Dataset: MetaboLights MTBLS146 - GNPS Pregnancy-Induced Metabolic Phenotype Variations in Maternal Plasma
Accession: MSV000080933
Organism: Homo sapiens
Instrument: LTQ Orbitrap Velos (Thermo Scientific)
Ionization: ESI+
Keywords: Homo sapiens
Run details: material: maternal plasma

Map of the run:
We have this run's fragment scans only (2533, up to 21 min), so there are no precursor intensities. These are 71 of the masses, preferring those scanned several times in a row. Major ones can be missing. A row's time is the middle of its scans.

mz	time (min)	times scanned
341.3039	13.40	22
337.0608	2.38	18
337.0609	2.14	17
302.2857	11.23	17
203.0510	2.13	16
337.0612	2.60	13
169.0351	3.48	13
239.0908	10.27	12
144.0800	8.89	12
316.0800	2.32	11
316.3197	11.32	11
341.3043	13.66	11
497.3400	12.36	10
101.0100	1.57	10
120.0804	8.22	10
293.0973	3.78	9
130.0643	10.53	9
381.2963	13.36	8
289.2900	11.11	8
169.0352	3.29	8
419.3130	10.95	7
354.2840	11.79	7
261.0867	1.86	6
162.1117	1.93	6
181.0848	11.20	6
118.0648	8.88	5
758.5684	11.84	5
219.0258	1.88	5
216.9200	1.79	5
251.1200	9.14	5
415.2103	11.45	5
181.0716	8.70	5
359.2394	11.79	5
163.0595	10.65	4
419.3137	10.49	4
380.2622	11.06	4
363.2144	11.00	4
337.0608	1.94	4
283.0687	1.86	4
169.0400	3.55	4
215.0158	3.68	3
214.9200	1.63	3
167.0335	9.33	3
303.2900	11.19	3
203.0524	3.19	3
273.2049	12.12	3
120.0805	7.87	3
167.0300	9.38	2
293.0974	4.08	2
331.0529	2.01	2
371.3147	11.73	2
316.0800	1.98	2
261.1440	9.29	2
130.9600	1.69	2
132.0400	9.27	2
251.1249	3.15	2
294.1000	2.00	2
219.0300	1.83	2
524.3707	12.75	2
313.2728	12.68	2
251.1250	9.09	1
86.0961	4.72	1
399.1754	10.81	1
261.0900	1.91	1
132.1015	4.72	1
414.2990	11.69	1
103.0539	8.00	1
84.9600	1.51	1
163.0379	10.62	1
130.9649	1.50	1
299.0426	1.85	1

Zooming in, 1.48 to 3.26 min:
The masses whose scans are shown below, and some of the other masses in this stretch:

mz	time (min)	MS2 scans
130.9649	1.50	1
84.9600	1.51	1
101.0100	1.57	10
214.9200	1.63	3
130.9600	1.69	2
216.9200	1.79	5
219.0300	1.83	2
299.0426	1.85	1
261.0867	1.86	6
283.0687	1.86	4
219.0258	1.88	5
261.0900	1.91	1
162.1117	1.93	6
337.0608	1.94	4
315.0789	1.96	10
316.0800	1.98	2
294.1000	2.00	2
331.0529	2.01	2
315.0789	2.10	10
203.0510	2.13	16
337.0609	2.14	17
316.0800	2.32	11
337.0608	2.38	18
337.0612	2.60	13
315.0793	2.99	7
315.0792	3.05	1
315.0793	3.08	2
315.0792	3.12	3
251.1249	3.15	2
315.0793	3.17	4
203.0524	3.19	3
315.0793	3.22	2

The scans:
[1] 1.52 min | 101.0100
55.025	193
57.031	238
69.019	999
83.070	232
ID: Reads as inorganic or metal-containing ion. This scan alone may not settle the call. (p = 0.78)

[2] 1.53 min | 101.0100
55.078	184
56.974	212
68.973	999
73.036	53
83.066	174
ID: Reads as inorganic or metal-containing ion. This scan alone may not settle the call. (p = 0.78)

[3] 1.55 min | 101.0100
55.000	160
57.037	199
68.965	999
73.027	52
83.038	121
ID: Reads as inorganic or metal-containing ion. This scan alone may not settle the call. (p = 0.78)

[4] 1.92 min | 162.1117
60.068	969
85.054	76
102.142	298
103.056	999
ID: Tentative composition C7H16NO3+. This scan alone may not settle the call. Much of the strong signal is not assigned to this ion.

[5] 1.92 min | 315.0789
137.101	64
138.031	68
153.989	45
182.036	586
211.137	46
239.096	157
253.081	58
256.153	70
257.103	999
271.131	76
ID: Tentative composition C10H16N2NaO8+. This scan alone may not settle the call. Much of the strong signal is not assigned to this ion.

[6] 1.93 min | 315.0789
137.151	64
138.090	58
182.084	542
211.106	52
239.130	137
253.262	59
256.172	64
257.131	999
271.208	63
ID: Tentative composition C10H16N2NaO8+. This scan alone may not settle the call. Much of the strong signal is not assigned to this ion.

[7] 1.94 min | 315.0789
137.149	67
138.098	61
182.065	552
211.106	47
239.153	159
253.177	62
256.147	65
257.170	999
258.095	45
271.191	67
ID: Tentative composition C10H16N2NaO8+. This scan alone may not settle the call. Much of the strong signal is not assigned to this ion.

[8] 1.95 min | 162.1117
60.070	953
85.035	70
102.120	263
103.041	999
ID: Tentative composition C7H16NO3+. This scan alone may not settle the call. Much of the strong signal is not assigned to this ion.

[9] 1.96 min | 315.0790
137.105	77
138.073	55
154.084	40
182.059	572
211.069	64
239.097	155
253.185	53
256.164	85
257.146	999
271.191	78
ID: Tentative composition C10H16N2NaO8+. This scan alone may not settle the call. Much of the strong signal is not assigned to this ion.

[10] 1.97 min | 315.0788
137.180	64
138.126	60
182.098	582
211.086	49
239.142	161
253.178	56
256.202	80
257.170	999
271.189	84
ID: Ion formula C10H16N2NaO8+; adduct and structure open. This scan alone may not settle the call. Much of the strong signal is not assigned to this ion.

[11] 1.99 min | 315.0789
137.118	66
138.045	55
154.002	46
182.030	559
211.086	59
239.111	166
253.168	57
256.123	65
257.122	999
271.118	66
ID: Ion formula C10H16N2NaO8+; adduct and structure open. This scan alone may not settle the call. Much of the strong signal is not assigned to this ion.

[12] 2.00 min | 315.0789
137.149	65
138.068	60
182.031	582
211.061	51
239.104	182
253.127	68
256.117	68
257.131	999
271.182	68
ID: Tentative composition C10H16N2NaO8+. This scan alone may not settle the call. Much of the strong signal is not assigned to this ion.

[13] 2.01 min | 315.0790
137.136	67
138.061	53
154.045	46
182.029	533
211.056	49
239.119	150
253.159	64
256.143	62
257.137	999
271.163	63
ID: Tentative composition C10H16N2NaO8+. This scan alone may not settle the call. Much of the strong signal is not assigned to this ion.

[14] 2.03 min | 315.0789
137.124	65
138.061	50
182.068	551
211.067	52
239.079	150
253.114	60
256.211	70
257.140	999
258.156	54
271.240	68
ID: Tentative composition C10H16N2NaO8+. This scan alone may not settle the call. Much of the strong signal is not assigned to this ion.

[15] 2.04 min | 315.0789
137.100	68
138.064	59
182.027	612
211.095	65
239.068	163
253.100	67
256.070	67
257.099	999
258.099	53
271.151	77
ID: Tentative composition C10H16N2NaO8+. This scan alone may not settle the call. Much of the strong signal is not assigned to this ion.

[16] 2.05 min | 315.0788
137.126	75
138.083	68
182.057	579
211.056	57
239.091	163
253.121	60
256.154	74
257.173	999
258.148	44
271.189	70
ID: Tentative composition C10H16N2NaO8+. This scan alone may not settle the call. Much of the strong signal is not assigned to this ion.

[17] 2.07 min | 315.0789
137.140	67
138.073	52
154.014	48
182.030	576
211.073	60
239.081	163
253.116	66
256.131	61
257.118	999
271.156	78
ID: Tentative composition C10H16N2NaO8+. This scan alone may not settle the call. Much of the strong signal is not assigned to this ion.

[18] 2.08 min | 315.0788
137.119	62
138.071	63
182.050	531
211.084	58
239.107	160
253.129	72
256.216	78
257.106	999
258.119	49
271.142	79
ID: Tentative composition C10H16N2NaO8+. This scan alone may not settle the call. Much of the strong signal is not assigned to this ion.

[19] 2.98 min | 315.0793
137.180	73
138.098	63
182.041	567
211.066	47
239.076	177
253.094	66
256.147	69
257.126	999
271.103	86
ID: Tentative composition C10H16N2NaO8+. This scan alone may not settle the call. Much of the strong signal is not assigned to this ion.

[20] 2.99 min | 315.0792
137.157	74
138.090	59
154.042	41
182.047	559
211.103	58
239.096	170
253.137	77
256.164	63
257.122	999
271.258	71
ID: Tentative composition C10H16N2NaO8+. This scan alone may not settle the call. Much of the strong signal is not assigned to this ion.

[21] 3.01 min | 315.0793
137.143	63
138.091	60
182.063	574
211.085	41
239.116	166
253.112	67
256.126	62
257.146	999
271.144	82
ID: Tentative composition C10H16N2NaO8+. This scan alone may not settle the call. Much of the strong signal is not assigned to this ion.

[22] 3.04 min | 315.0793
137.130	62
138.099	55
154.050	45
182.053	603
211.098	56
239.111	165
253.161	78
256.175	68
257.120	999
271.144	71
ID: Tentative composition C10H16N2NaO8+. This scan alone may not settle the call. Much of the strong signal is not assigned to this ion.

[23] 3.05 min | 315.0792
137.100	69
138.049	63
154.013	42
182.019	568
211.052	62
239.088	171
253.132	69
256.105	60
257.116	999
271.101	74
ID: Tentative composition C10H16N2NaO8+. This scan alone may not settle the call. Much of the strong signal is not assigned to this ion.

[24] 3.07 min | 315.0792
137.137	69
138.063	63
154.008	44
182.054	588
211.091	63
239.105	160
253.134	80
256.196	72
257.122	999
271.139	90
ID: Tentative composition C10H16N2NaO8+. This scan alone may not settle the call. Much of the strong signal is not assigned to this ion.

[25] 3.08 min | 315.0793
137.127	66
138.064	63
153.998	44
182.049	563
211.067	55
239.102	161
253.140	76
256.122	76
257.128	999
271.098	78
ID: Tentative composition C10H16N2NaO8+. Much of the strong signal is not assigned to this ion.

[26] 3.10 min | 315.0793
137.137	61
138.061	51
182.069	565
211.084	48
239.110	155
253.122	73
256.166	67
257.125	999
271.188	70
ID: Tentative composition C10H16N2NaO8+. This scan alone may not settle the call. Much of the strong signal is not assigned to this ion.

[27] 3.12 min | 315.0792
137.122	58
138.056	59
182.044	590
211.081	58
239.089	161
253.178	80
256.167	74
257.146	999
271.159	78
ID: Tentative composition C10H16N2NaO8+. This scan alone may not settle the call. Much of the strong signal is not assigned to this ion.

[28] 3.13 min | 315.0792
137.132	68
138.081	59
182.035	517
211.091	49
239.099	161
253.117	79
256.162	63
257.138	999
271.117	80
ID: Tentative composition C10H16N2NaO8+. This scan alone may not settle the call. Much of the strong signal is not assigned to this ion.

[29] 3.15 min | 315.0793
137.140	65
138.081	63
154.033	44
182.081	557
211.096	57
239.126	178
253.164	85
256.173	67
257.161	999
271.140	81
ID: Tentative composition C10H16N2NaO8+. This scan alone may not settle the call. Much of the strong signal is not assigned to this ion.

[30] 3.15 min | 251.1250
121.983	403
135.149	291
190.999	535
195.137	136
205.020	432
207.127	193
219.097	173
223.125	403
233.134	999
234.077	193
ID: Tentative composition C12H20NaO4+. Another ion of the same compound would help confirm this. Much of the strong signal is not assigned to this ion.

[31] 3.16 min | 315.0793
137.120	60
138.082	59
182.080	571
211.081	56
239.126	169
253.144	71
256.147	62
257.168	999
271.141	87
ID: Tentative composition C10H16N2NaO8+. This scan alone may not settle the call. Much of the strong signal is not assigned to this ion.

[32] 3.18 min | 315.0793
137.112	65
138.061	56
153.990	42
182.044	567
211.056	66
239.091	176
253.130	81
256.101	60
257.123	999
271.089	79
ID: Tentative composition C10H16N2NaO8+. This scan alone may not settle the call. Much of the strong signal is not assigned to this ion.

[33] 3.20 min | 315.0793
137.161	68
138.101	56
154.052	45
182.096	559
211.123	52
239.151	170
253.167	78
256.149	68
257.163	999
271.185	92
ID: Tentative composition C10H16N2NaO8+. This scan alone may not settle the call. Much of the strong signal is not assigned to this ion.

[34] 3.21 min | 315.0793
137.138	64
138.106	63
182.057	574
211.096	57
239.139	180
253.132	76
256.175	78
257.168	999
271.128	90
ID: Ion formula C10H16N2NaO8+; adduct and structure open. This scan alone may not settle the call. Much of the strong signal is not assigned to this ion.

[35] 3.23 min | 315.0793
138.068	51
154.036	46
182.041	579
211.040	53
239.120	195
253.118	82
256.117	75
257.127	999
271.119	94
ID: Tentative composition C10H16N2NaO8+. This scan alone may not settle the call. Much of the strong signal is not assigned to this ion.

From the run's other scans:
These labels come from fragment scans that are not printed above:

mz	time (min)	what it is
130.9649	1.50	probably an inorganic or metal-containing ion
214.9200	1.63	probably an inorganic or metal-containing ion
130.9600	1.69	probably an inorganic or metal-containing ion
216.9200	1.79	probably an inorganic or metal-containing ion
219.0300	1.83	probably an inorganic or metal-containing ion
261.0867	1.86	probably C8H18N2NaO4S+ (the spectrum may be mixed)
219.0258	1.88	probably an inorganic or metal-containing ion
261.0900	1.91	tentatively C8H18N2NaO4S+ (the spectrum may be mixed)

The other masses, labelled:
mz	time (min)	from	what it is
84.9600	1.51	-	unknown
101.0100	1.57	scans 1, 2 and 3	probably an inorganic or metal-containing ion
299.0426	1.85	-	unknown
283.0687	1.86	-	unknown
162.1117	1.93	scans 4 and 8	tentatively C7H16NO3+ (the spectrum may be mixed)
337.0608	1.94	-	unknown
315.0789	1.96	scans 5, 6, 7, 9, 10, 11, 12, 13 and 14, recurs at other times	tentatively C10H16N2NaO8+ (the spectrum may be mixed) (perhaps background, or a peak's tail)
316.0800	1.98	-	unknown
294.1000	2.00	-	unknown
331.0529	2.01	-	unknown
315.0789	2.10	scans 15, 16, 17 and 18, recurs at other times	tentatively C10H16N2NaO8+ (the spectrum may be mixed) (perhaps background, or a peak's tail)
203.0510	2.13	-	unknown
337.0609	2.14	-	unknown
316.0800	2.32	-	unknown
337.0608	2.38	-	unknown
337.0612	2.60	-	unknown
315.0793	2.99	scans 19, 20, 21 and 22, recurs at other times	tentatively C10H16N2NaO8+ (the spectrum may be mixed) (perhaps background, or a peak's tail)
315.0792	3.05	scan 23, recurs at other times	tentatively C10H16N2NaO8+ (the spectrum may be mixed) (perhaps background, or a peak's tail)
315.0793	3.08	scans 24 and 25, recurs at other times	tentatively C10H16N2NaO8+ (the spectrum may be mixed) (perhaps background, or a peak's tail)
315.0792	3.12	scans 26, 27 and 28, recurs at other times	tentatively C10H16N2NaO8+ (the spectrum may be mixed) (perhaps background, or a peak's tail)
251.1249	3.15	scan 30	tentatively C12H20NaO4+ (the spectrum may be mixed)
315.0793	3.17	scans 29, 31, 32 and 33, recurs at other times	tentatively C10H16N2NaO8+ (the spectrum may be mixed) (perhaps background, or a peak's tail)
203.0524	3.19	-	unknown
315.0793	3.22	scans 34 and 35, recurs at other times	probably C10H16N2NaO8+ (the spectrum may be mixed) (perhaps background, or a peak's tail)